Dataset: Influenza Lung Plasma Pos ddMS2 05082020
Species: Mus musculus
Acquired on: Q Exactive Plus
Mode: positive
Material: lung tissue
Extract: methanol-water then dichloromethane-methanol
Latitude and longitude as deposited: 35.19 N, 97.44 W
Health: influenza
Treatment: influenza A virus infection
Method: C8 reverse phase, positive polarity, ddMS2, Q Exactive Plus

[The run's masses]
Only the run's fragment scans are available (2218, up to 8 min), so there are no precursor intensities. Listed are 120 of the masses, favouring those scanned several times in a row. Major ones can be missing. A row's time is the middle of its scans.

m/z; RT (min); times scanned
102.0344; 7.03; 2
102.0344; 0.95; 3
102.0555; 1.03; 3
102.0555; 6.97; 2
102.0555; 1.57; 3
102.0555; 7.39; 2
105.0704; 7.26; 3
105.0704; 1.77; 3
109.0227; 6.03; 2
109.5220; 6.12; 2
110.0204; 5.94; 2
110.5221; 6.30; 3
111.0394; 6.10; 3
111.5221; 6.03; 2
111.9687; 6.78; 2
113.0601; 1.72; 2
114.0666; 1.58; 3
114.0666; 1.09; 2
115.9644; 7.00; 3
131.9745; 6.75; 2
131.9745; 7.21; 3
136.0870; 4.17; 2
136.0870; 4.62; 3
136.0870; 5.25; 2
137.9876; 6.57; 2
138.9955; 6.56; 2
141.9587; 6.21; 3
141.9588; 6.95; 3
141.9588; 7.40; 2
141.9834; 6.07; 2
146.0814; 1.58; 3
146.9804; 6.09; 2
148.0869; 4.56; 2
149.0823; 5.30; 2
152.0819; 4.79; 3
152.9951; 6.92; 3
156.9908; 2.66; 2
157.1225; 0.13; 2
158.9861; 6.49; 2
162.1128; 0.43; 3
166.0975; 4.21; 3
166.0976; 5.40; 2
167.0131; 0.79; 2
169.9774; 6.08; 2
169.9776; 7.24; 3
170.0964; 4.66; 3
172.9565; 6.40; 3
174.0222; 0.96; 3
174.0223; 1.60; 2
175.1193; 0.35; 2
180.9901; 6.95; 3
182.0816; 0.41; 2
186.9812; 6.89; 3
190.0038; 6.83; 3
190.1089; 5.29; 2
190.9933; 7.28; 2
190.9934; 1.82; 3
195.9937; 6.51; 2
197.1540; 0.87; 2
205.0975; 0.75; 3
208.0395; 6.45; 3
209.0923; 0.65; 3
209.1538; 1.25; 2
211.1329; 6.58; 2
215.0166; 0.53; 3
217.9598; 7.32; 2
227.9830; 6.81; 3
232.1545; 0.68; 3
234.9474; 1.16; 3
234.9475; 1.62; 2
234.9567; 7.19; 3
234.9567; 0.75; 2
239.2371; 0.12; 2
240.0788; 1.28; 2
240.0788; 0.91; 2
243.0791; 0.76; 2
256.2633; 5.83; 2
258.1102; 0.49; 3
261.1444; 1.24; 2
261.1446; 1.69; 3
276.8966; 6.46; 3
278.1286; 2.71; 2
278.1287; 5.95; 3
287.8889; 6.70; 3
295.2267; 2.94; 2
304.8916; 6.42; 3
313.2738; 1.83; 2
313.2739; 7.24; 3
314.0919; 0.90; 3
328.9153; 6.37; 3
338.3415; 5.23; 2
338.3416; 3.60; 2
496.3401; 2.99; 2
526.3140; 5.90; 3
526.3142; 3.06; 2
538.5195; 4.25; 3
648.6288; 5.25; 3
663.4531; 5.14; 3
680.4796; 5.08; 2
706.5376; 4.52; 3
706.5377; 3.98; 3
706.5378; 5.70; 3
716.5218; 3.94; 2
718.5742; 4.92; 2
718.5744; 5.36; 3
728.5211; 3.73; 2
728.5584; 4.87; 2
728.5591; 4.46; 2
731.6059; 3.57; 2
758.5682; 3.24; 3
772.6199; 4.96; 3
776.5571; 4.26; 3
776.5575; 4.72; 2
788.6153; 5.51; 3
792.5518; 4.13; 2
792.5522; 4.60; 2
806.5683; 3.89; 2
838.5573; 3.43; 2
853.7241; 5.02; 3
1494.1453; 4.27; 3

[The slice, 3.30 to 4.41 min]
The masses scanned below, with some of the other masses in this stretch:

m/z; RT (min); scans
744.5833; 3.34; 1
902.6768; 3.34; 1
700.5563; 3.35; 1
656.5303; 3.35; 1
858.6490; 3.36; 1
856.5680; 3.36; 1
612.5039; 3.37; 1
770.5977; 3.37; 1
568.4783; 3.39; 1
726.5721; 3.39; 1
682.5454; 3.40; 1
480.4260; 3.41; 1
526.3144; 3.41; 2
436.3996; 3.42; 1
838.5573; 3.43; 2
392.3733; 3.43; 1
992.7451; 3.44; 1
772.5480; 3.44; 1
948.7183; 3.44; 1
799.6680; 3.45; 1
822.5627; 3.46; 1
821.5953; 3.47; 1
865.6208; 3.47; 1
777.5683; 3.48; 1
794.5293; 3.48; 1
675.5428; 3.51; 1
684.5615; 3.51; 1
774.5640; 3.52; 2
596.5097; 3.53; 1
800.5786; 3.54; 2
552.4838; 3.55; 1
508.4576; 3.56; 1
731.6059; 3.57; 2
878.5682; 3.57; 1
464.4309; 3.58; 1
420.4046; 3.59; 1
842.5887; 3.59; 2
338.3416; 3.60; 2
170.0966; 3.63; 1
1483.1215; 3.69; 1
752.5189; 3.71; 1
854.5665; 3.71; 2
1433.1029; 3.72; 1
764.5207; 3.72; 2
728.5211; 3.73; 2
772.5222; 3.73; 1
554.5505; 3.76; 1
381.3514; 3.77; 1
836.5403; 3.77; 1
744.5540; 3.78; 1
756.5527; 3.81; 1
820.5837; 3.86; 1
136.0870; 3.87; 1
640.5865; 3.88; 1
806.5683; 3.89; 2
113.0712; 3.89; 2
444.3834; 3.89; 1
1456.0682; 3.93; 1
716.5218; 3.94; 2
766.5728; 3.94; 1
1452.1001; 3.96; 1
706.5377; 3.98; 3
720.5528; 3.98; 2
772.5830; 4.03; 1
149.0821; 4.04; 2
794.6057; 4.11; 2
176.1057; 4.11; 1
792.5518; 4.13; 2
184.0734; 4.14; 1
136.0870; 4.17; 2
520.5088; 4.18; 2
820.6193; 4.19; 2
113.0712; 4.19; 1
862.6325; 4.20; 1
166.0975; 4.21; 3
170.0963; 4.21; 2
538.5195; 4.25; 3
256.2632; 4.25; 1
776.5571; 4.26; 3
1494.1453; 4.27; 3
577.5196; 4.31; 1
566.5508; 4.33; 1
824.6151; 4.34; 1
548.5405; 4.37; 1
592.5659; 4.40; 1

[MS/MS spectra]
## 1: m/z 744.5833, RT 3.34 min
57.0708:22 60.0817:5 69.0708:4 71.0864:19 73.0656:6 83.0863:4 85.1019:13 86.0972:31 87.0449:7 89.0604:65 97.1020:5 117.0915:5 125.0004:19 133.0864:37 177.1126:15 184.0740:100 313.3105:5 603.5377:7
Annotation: Fragments with one fitting formula: 89.0604 C4H9O2+, 87.0449 C4H7O2+, 86.0972 C5H12N+, 85.1019 C6H13+, 73.0656 C4H9O+, 71.0864 C5H11+, 60.0817 C3H10N+, 57.0708 C4H9+. Possible markers: 89.0604 (polyethylene glycol unit). No formula scored well. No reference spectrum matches.

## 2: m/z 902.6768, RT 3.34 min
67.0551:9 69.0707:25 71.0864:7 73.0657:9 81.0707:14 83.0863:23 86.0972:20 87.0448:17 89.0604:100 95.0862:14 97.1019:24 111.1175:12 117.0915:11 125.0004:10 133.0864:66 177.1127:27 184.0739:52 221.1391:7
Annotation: Fragments with one fitting formula: 111.1175 C8H15+, 97.1019 C7H13+, 95.0862 C7H11+, 89.0604 C4H9O2+, 87.0448 C4H7O2+, 86.0972 C5H12N+, 83.0863 C6H11+, 81.0707 C6H9+, 73.0657 C4H9O+, 71.0864 C5H11+, 69.0707 C5H9+, 67.0551 C5H7+. Possible markers: 89.0604 (polyethylene glycol unit). No formula scored well. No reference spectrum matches.

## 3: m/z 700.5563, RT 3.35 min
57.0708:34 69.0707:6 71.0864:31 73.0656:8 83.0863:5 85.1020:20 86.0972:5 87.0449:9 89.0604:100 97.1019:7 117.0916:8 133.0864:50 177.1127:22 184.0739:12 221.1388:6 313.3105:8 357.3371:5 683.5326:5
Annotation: [M+NH4]+ of C36H74O11; a weak lead is CCCCCCCCCCCCCCCCOCCOCCOCCOCCOCCOCCOCCOCCOCCOCCO or something close to it. Estimated probability 0.52. Class: Organooxygen compounds.
Peak assignments: 683.5326: C36H75O11+ (NH3 lost); 357.3371: C22H45O3+; 313.3105: C20H41O2+; 221.1388: C10H21O5+; 177.1127: C8H17O4+; 133.0864: C6H13O3+; 117.0916: C6H13O2+; 97.1019: C7H13+; 89.0604: C4H9O2+; 87.0449: C4H7O2+; 85.1020: C6H13+; 83.0863: C6H11+; 73.0656: C4H9O+; 71.0864: C5H11+; 69.0707: C5H9+; 57.0708: C4H9+
Candidates for C36H74O11 [M+NH4]+, with the chance of each: CCCCCCCCCCCCCCCCOCCOCCOCCOCCOCCOCCOCCOCCOCCOCCO: 0.40; other: 0.60

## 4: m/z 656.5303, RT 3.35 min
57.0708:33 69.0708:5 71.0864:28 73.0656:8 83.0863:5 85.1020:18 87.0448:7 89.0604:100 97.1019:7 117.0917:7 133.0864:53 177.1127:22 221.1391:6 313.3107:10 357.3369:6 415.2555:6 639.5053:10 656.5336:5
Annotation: Likely CCCCCCCCCCCCCCCCOCCOCCOCCOCCOCCOCCOCCOCCOCCO or a close isomer (C34H70O10, [M+NH4]+). Estimated probability 0.70.
Peak assignments: 656.5336: C34H74NO10+ (precursor); 639.5053: C34H71O10+ (NH3 lost); 415.2555: C18H39O10+; 357.3369: C22H45O3+; 313.3107: C20H41O2+; 117.0917: C6H13O2+; 97.1019: C7H13+; 87.0448: C4H7O2+; 85.1020: C6H13+; 83.0863: C6H11+; 73.0656: C4H9O+; 71.0864: C5H11+; 69.0708: C5H9+; 57.0708: C4H9+

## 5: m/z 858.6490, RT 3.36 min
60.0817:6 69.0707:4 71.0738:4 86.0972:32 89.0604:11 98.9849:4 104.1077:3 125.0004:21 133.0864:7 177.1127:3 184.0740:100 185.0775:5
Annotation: Fragments with one fitting formula: 89.0604 C4H9O2+, 86.0972 C5H12N+, 60.0817 C3H10N+. No formula scored well. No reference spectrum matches.

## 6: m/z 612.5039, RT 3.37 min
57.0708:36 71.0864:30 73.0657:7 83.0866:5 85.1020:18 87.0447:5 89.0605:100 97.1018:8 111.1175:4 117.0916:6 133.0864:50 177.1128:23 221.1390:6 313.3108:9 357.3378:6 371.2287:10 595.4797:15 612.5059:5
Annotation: [M+NH4]+ of C32H66O9; a weak lead is CCCCCCCCCCCCOCCOCCOCCOCCOCCOCCOCCOCCOCCCC or something close to it. Estimated probability 0.63. Class: Organooxygen compounds.
Peak assignments: 612.5059: C32H70NO9+ (precursor); 595.4797: C32H67O9+ (NH3 lost); 371.2287: C16H35O9+; 313.3108: C20H41O2+; 117.0916: C6H13O2+; 111.1175: C8H15+; 97.1018: C7H13+; 87.0447: C4H7O2+; 85.1020: C6H13+; 83.0866: C6H11+; 73.0657: C4H9O+; 71.0864: C5H11+; 57.0708: C4H9+

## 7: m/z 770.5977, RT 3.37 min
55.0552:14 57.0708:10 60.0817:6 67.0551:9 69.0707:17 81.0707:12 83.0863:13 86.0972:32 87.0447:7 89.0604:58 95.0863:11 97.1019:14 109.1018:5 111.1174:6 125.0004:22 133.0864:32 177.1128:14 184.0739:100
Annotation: Fragments with one fitting formula: 111.1174 C8H15+, 109.1018 C8H13+, 97.1019 C7H13+, 95.0863 C7H11+, 89.0604 C4H9O2+, 87.0447 C4H7O2+, 86.0972 C5H12N+, 83.0863 C6H11+, 81.0707 C6H9+, 69.0707 C5H9+, 67.0551 C5H7+, 60.0817 C3H10N+, 57.0708 C4H9+, 55.0552 C4H7+. Possible markers: 89.0604 (polyethylene glycol unit). No formula scored well. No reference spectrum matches.

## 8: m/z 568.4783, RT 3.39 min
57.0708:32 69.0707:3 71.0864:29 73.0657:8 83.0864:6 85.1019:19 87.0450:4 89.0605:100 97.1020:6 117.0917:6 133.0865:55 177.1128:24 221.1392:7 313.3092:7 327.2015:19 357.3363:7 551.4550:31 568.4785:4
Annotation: [M+NH4]+ of C30H62O8; a weak lead is CCCCCCCCCCCCCCCCOCCOCCOCCOCCOCCOCCOCCO or something close to it. Estimated probability 0.68.
Peak assignments: 568.4785: C30H66NO8+ (precursor); 551.4550: C30H63O8+ (NH3 lost); 117.0917: C6H13O2+; 97.1020: C7H13+; 87.0450: C4H7O2+; 85.1019: C6H13+; 83.0864: C6H11+; 73.0657: C4H9O+; 71.0864: C5H11+; 57.0708: C4H9+

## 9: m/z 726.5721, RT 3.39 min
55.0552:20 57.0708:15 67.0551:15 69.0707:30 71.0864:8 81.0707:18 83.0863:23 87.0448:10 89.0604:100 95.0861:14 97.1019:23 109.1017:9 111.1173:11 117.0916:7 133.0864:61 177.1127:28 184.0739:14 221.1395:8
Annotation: [M+NH4]+ of C38H76O11; a weak lead is CCCCCCCCC=CCCCCCCCCOCCOCCOCCOCCOCCOCCOCCOCCOCCOCCO or something close to it. Estimated probability 0.62.
Peak assignments: 117.0916: C6H13O2+; 111.1173: C8H15+; 109.1017: C8H13+; 97.1019: C7H13+; 95.0861: C7H11+; 87.0448: C4H7O2+; 83.0863: C6H11+; 81.0707: C6H9+; 71.0864: C5H11+; 69.0707: C5H9+; 67.0551: C5H7+; 57.0708: C4H9+; 55.0552: C4H7+

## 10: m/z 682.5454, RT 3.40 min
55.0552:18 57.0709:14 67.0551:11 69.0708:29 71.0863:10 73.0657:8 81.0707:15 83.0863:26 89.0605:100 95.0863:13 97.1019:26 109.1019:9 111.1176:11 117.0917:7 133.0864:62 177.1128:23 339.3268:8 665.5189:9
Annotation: [M+NH4]+ of C36H72O10; a weak lead is CCCCCCCCC=CCCCCCCCCOCCOCCOCCOCCOCCOCCOCCOCCOCCO or something close to it. Estimated probability 0.58.
Peak assignments: 339.3268: C22H43O2+; 117.0917: C6H13O2+; 111.1176: C8H15+; 109.1019: C8H13+; 97.1019: C7H13+; 95.0863: C7H11+; 83.0863: C6H11+; 81.0707: C6H9+; 73.0657: C4H9O+; 71.0863: C5H11+; 69.0708: C5H9+; 67.0551: C5H7+; 57.0709: C4H9+; 55.0552: C4H7+

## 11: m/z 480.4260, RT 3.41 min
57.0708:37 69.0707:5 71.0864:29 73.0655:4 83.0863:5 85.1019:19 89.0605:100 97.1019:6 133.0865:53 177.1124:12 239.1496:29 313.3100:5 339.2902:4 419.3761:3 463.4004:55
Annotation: Ion C26H58NO6+, likely [M+NH4]+ of C26H54O6; structure open. Estimated probability 0.98.
Peak assignments: 463.4004: C26H55O6+ (NH3 lost); 239.1496: C10H23O6+; 97.1019: C7H13+; 85.1019: C6H13+; 83.0863: C6H11+; 73.0655: C4H9O+; 71.0864: C5H11+; 69.0707: C5H9+; 57.0708: C4H9+
Candidates for C26H54O6 [M+NH4]+, with the chance of each: 2-[2-[2-[2-(2-hexadecoxyethoxy)ethoxy]ethoxy]ethoxy]ethanol, CCCCCCCCCCCCCCCCOCCOCCOCCOCCOCCO: 0.48; other: 0.52

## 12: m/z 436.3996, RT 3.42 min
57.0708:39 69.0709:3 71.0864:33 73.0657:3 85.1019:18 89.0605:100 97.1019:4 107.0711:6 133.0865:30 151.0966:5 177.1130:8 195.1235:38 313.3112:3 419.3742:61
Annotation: Ion C24H54NO5+, likely [M+NH4]+ of C24H50O5; structure open. Estimated probability 0.99.
Peak assignments: 419.3742: C24H51O5+ (NH3 lost); 195.1235: C8H19O5+; 151.0966: C6H15O4+; 107.0711: C4H11O3+; 97.1019: C7H13+; 85.1019: C6H13+; 71.0864: C5H11+; 57.0708: C4H9+
Candidates for C24H50O5 [M+NH4]+, with the chance of each: 2-[2-[2-(2-hexadecoxyethoxy)ethoxy]ethoxy]ethanol, CCCCCCCCCCCCCCCCOCCOCCOCCOCCO: 0.43; other: 0.57

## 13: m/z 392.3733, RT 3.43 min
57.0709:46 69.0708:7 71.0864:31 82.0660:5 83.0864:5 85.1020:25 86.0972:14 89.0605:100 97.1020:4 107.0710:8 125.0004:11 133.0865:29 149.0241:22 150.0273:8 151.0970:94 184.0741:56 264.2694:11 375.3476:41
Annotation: Fragments with one fitting formula: 107.0710 C4H11O3+, 89.0605 C4H9O2+, 86.0972 C5H12N+, 85.1020 C6H13+, 83.0864 C6H11+, 82.0660 C5H8N+, 71.0864 C5H11+, 69.0708 C5H9+, 57.0709 C4H9+. Possible markers: 89.0605 (polyethylene glycol unit). No formula scored well. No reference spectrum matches.

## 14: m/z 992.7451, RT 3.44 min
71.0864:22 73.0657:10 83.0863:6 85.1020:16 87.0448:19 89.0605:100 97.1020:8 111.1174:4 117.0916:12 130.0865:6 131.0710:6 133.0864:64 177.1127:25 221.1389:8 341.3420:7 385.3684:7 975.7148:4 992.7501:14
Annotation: [M+NH4]+ of C50H102O17; a weak lead is CCCCCCCCCCCCCCCCCCOCCOCCOCCOCCOCCOCCOCCOCCOCCOCCOCCOCCOCCOCCOCCOCCO or something close to it. Estimated probability 0.51.
Peak assignments: 992.7501: C50H106NO17+ (precursor); 385.3684: C24H49O3+; 341.3420: C22H45O2+; 221.1389: C10H21O5+; 177.1127: C8H17O4+; 133.0864: C6H13O3+; 131.0710: C6H11O3+; 117.0916: C6H13O2+; 111.1174: C8H15+; 97.1020: C7H13+; 89.0605: C4H9O2+; 87.0448: C4H7O2+; 85.1020: C6H13+; 83.0863: C6H11+; 73.0657: C4H9O+; 71.0864: C5H11+

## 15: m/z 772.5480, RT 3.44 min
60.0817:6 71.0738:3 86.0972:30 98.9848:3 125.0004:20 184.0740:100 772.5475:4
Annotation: Likely the lipid PC 34:3;O (C42H78NO9P, [M+H]+). Estimated probability 0.87.
Peak assignments: 772.5475: C42H79NO9P+ (precursor); 184.0740: C5H15NO4P+; 125.0004: C2H6O4P+; 86.0972: C5H12N+; 60.0817: C3H10N+

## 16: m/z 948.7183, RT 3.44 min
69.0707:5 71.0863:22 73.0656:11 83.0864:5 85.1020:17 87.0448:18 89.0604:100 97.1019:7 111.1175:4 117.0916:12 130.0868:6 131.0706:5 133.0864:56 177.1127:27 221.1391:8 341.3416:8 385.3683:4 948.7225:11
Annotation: Ion C48H102NO16+, likely [M+NH4]+ of C48H98O16; structure open. Estimated probability 0.87.
Peak assignments: 948.7225: C48H102NO16+ (precursor); 385.3683: C24H49O3+; 221.1391: C10H21O5+; 177.1127: C8H17O4+; 133.0864: C6H13O3+; 131.0706: C6H11O3+; 117.0916: C6H13O2+; 111.1175: C8H15+; 97.1019: C7H13+; 89.0604: C4H9O2+; 87.0448: C4H7O2+; 85.1020: C6H13+; 83.0864: C6H11+; 73.0656: C4H9O+; 71.0863: C5H11+; 69.0707: C5H9+
Candidates for C48H98O16 [M+NH4]+, with the chance of each: CCCCCCCCCCCCCCCCCCOCCOCCOCCOCCOCCOCCOCCOCCOCCOCCOCCOCCOCCOCCOCCO: 0.48; other: 0.52

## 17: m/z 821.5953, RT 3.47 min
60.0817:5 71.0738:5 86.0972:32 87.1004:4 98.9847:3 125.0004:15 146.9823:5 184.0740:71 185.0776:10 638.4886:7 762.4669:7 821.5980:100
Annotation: Fragments with one fitting formula: 86.0972 C5H12N+, 60.0817 C3H10N+. No formula scored well. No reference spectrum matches.

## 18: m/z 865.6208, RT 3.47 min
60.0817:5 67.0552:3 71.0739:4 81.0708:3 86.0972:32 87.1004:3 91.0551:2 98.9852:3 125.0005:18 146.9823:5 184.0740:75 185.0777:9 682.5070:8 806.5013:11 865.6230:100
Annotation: Fragments with one fitting formula: 86.0972 C5H12N+, 60.0817 C3H10N+. No formula scored well. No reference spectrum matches.

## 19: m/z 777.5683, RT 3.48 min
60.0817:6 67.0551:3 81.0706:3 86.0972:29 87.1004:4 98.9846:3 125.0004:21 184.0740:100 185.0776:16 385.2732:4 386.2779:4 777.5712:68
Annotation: Fragments with one fitting formula: 86.0972 C5H12N+, 60.0817 C3H10N+. No formula scored well. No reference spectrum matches.

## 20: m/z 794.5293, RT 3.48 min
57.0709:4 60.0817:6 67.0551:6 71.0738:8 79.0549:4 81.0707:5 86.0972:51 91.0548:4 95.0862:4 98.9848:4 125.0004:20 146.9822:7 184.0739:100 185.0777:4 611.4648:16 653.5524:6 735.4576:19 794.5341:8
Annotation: Comes out with scan 15, and together they fit one molecule, C42H78NO9P, as [M+H]+ there and [M+Na]+ here. So this ion is probably C42H78NNaO9P+.
Peak assignments: 794.5341: C42H78NNaO9P+ (precursor); 611.4648: C39H64O3P+; 146.9822: C2H5NaO4P+; 95.0862: C7H11+; 91.0548: C7H7+; 86.0972: C5H12N+; 81.0707: C6H9+; 67.0551: C5H7+; 60.0817: C3H10N+; 57.0709: C4H9+

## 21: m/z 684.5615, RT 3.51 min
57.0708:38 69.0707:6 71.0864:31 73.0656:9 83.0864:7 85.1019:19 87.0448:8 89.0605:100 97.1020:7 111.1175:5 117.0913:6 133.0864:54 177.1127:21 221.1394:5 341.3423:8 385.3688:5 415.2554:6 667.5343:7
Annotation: [M+NH4]+ of C36H74O10; a weak lead is CCCCCCCCCCCCCCCCCCOCCOCCOCCOCCOCCOCCOCCOCCOCCO or something close to it. Estimated probability 0.56. Class: Organooxygen compounds.
Peak assignments: 415.2554: C18H39O10+; 341.3423: C22H45O2+; 117.0913: C6H13O2+; 111.1175: C8H15+; 97.1020: C7H13+; 87.0448: C4H7O2+; 85.1019: C6H13+; 83.0864: C6H11+; 73.0656: C4H9O+; 71.0864: C5H11+; 69.0707: C5H9+; 57.0708: C4H9+

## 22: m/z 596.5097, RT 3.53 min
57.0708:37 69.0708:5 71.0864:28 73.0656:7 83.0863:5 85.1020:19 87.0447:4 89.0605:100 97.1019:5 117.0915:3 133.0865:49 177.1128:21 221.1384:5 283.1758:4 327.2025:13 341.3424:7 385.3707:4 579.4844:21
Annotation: [M+NH4]+ of C32H66O8; a weak lead is CCCCCCCCCCCCCCCCCCOCCOCCOCCOCCOCCOCCOCCO or something close to it. Estimated probability 0.51.
Peak assignments: 579.4844: C32H67O8+ (NH3 lost); 327.2025: C14H31O8+; 97.1019: C7H13+; 85.1020: C6H13+; 83.0863: C6H11+; 73.0656: C4H9O+; 71.0864: C5H11+; 69.0708: C5H9+; 57.0708: C4H9+

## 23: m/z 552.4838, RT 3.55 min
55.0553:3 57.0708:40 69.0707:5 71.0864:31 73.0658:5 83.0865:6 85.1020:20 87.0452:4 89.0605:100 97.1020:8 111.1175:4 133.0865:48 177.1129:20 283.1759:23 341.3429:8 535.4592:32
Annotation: [M+NH4]+ of C30H62O7; a weak lead is CCCCCCCCCCCCCCCCCCOCCOCCOCCOCCOCCOCCO or something close to it. Estimated probability 0.66.
Peak assignments: 535.4592: C30H63O7+ (NH3 lost); 283.1759: C12H27O7+; 97.1020: C7H13+; 85.1020: C6H13+; 83.0865: C6H11+; 73.0658: C4H9O+; 71.0864: C5H11+; 69.0707: C5H9+; 57.0708: C4H9+

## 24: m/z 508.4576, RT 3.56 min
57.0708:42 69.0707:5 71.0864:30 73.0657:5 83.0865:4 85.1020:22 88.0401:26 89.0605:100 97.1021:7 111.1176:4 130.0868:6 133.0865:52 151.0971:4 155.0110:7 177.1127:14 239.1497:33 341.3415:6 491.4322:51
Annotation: Composition C28H62NO6+; not identified further. Estimated probability 0.99.
Peak assignments: 491.4322: C28H59O6+ (NH3 lost); 239.1497: C10H23O6+; 111.1176: C8H15+; 97.1021: C7H13+; 85.1020: C6H13+; 83.0865: C6H11+; 73.0657: C4H9O+; 71.0864: C5H11+; 69.0707: C5H9+; 57.0708: C4H9+

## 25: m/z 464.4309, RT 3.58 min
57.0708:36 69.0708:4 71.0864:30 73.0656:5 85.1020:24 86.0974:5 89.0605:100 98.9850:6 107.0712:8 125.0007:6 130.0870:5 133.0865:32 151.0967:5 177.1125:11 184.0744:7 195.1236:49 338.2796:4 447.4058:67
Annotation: [M+NH4]+ of C26H54O5; a weak lead is 2-[2-[2-(2-octadecoxyethoxy)ethoxy]ethoxy]ethanol, CCCCCCCCCCCCCCCCCCOCCOCCOCCOCCO or something close to it. Estimated probability 0.65.
Peak assignments: 447.4058: C26H55O5+ (NH3 lost); 195.1236: C8H19O5+; 151.0967: C6H15O4+; 107.0712: C4H11O3+; 85.1020: C6H13+; 73.0656: C4H9O+; 71.0864: C5H11+; 69.0708: C5H9+; 57.0708: C4H9+

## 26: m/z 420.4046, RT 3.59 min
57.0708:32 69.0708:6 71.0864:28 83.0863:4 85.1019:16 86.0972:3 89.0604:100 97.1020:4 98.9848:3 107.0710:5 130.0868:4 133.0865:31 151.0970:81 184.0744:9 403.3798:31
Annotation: Ion C24H54NO4+, likely [M+NH4]+ of C24H50O4; structure open. Estimated probability 0.98.
Peak assignments: 403.3798: C24H51O4+ (NH3 lost); 151.0970: C6H15O4+; 107.0710: C4H11O3+; 85.1019: C6H13+; 71.0864: C5H11+; 69.0708: C5H9+; 57.0708: C4H9+
Candidates for C24H50O4 [M+NH4]+, with the chance of each: 2-[2-(2-octadecoxyethoxy)ethoxy]ethanol, CCCCCCCCCCCCCCCCCCOCCOCCOCCO: 0.46; CC(C)CCCCCCCCCCCCCCCOCCOCCOCCO (in silico): 0.06; other: 0.48

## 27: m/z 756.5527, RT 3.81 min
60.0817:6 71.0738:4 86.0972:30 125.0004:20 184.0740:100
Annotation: Fragments are those of a phosphatidylcholine. Mass fits PC 34:3, C42H78NO8P, as [M+H]+.
Peak assignments: 184.0740: C5H15NO4P+; 125.0004: C2H6O4P+; 86.0972: C5H12N+; 60.0817: C3H10N+

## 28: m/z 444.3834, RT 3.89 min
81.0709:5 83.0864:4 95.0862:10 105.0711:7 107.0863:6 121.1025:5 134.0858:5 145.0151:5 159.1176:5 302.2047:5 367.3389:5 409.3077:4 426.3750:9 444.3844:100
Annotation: Best ion formula, uncertain: C29H50NO2+. Estimated probability 0.84. Class: Steroids and steroid derivatives.
Peak assignments: 444.3844: C29H50NO2+ (precursor); 426.3750: C29H48NO+ (H2O lost); 367.3389: C27H43+ (C2H7NO2 lost); 159.1176: C12H15+; 121.1025: C9H13+; 107.0863: C8H11+; 105.0711: C8H9+; 95.0862: C7H11+; 83.0864: C6H11+; 81.0709: C6H9+
Candidates for C29H49NO2 [M+H]+, with the chance of each: CC(C)CCCC(C)C1CCC2C3CC=C4CC(NCC(=O)O)CCC4(C)C3CCC12C: 0.06; CC(=O)NC1CCC2(C)C(C1)C(=O)CC1C2CCC2(C)C(C(C)CCCC(C)C)CCC12 (in silico): 0.04; other: 0.90

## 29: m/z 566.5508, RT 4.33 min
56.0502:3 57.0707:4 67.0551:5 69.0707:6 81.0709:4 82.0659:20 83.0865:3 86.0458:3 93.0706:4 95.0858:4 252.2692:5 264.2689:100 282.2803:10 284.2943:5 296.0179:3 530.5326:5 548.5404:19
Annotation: Lipid: Cer 18:1;O2/18:0 (C36H71NO3, [M+H]+).
Peak assignments: 530.5326: C36H68NO+ (2 H2O lost); 282.2803: C18H36NO+; 252.2692: C17H34N+; 95.0858: C7H11+; 93.0706: C7H9+; 82.0659: C5H8N+; 69.0707: C5H9+; 67.0551: C5H7+

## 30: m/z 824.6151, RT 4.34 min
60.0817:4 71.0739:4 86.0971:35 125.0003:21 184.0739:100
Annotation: Ion C47H87NO8P+, likely [M+H]+ of C47H86NO8P; structure open. Estimated probability 0.99.
Peak assignments: 184.0739: C5H15NO4P+; 125.0003: C2H6O4P+; 86.0971: C5H12N+; 60.0817: C3H10N+

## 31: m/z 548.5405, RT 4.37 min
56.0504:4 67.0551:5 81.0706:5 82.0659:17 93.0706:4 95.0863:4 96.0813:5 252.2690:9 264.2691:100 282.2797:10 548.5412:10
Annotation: Elutes with scan 29, and together they fit one molecule, C36H71NO3, as [M+H]+ there and [M+H-H2O]+ here. That would make the ion C36H70NO2+.
Peak assignments: 548.5412: C36H70NO2+ (precursor); 282.2797: C18H36NO+; 264.2691: C18H34N+; 252.2690: C17H34N+; 96.0813: C6H10N+; 95.0863: C7H11+; 82.0659: C5H8N+; 81.0706: C6H9+; 67.0551: C5H7+

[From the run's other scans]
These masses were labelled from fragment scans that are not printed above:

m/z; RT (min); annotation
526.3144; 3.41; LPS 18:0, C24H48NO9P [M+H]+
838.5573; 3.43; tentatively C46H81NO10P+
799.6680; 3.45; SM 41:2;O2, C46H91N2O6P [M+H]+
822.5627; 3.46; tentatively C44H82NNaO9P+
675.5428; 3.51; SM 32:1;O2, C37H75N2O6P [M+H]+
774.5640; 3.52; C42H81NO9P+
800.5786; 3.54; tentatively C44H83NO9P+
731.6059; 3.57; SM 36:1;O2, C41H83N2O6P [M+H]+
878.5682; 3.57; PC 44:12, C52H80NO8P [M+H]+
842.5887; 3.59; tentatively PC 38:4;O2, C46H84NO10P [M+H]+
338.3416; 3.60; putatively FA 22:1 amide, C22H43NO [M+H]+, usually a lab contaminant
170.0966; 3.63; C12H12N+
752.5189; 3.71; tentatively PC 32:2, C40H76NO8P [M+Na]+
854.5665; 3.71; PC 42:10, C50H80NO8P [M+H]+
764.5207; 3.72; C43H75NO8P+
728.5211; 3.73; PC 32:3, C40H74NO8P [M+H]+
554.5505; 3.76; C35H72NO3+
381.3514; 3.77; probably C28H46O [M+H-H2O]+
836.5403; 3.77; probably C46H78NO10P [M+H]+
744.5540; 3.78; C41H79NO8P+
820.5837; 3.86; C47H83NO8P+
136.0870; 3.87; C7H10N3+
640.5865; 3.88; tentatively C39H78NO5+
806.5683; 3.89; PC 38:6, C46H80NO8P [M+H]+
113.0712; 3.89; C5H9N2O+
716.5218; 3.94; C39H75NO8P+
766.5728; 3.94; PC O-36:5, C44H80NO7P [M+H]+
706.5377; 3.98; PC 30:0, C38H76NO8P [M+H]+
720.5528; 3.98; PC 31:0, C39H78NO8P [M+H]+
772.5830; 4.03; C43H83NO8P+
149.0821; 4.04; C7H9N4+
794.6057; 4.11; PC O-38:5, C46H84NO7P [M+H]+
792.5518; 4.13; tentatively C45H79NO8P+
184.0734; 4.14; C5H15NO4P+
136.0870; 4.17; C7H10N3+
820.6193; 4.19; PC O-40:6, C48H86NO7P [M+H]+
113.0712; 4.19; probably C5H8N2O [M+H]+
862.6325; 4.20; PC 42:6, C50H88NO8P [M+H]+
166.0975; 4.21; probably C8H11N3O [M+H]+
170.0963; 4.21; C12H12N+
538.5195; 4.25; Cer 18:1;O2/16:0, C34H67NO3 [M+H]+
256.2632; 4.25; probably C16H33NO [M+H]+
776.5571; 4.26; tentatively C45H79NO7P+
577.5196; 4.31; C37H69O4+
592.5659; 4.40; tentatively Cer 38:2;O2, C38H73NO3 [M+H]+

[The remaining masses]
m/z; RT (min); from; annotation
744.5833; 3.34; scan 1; no label
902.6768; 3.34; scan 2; no label
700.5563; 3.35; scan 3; tentatively CCCCCCCCCCCCCCCCOCCOCCOCCOCCOCCOCCOCCOCCOCCOCCO or an isomer, C36H74O11 [M+NH4]+, usually a lab contaminant
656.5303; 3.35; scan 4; likely CCCCCCCCCCCCCCCCOCCOCCOCCOCCOCCOCCOCCOCCOCCO or an isomer, C34H70O10 [M+NH4]+, usually a lab contaminant
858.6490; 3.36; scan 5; no label
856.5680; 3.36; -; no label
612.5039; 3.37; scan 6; tentatively CCCCCCCCCCCCOCCOCCOCCOCCOCCOCCOCCOCCOCCCC or an isomer, C32H66O9 [M+NH4]+, usually a lab contaminant
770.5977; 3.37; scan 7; no label
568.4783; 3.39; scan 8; tentatively CCCCCCCCCCCCCCCCOCCOCCOCCOCCOCCOCCOCCO or an isomer, C30H62O8 [M+NH4]+, usually a lab contaminant
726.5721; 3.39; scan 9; tentatively CCCCCCCCC=CCCCCCCCCOCCOCCOCCOCCOCCOCCOCCOCCOCCOCCO or an isomer, C38H76O11 [M+NH4]+, usually a lab contaminant
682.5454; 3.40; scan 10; tentatively CCCCCCCCC=CCCCCCCCCOCCOCCOCCOCCOCCOCCOCCOCCOCCO or an isomer, C36H72O10 [M+NH4]+, usually a lab contaminant
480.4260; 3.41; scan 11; probably C26H54O6 [M+NH4]+
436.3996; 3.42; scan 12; probably C24H50O5 [M+NH4]+
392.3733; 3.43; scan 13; no label
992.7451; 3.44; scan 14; tentatively CCCCCCCCCCCCCCCCCCOCCOCCOCCOCCOCCOCCOCCOCCOCCOCCOCCOCCOCCOCCOCCOCCO or an isomer, C50H102O17 [M+NH4]+, usually a lab contaminant
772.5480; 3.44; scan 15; likely PC 34:3;O, C42H78NO9P [M+H]+
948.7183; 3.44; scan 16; probably C48H98O16 [M+NH4]+
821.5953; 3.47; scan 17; no label
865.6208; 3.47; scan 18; no label
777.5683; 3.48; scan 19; no label
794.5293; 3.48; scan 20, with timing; probably [M+Na]+ of the molecule that gives 772.5480 (likely PC 34:3;O)
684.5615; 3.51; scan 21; tentatively CCCCCCCCCCCCCCCCCCOCCOCCOCCOCCOCCOCCOCCOCCOCCO or an isomer, C36H74O10 [M+NH4]+, usually a lab contaminant
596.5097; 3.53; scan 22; tentatively CCCCCCCCCCCCCCCCCCOCCOCCOCCOCCOCCOCCOCCO or an isomer, C32H66O8 [M+NH4]+, usually a lab contaminant
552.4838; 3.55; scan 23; tentatively CCCCCCCCCCCCCCCCCCOCCOCCOCCOCCOCCOCCO or an isomer, C30H62O7 [M+NH4]+, usually a lab contaminant
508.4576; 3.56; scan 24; C28H62NO6+, in a PEG-type series, so probably a contaminant
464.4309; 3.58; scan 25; tentatively 2-[2-[2-(2-octadecoxyethoxy)ethoxy]ethoxy]ethanol or an isomer, C26H54O5 [M+NH4]+, usually a lab contaminant
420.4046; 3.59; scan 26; probably C24H50O4 [M+NH4]+, in a PEG-type series, so probably a contaminant
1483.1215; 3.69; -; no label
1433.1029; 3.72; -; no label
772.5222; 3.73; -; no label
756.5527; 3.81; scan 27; PC 34:3, C42H78NO8P [M+H]+
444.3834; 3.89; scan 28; tentatively C29H50NO2+
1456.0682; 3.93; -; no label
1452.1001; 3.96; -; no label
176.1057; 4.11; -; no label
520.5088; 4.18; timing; probably [M+H-H2O]+ of the molecule that gives 538.5195 (Cer 18:1;O2/16:0)
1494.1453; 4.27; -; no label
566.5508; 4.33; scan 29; Cer 18:1;O2/18:0, C36H71NO3 [M+H]+
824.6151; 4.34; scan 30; probably C47H86NO8P [M+H]+
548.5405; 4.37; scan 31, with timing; probably [M+H-H2O]+ of the molecule that gives 566.5508 (Cer 18:1;O2/18:0)

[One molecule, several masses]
- At 3.44 min, 2 masses probably come from one molecule, likely PC 34:3;O (C42H78NO9P): 772.5480 [M+H]+ and 794.5293 [M+Na]+.
- At 4.25 min, 2 masses probably come from one molecule, Cer 18:1;O2/16:0 (C34H67NO3): 538.5195 [M+H]+ and 520.5088 [M+H-H2O]+.
- At 4.33 min, 2 masses probably come from one molecule, Cer 18:1;O2/18:0 (C36H71NO3): 566.5508 [M+H]+ and 548.5405 [M+H-H2O]+.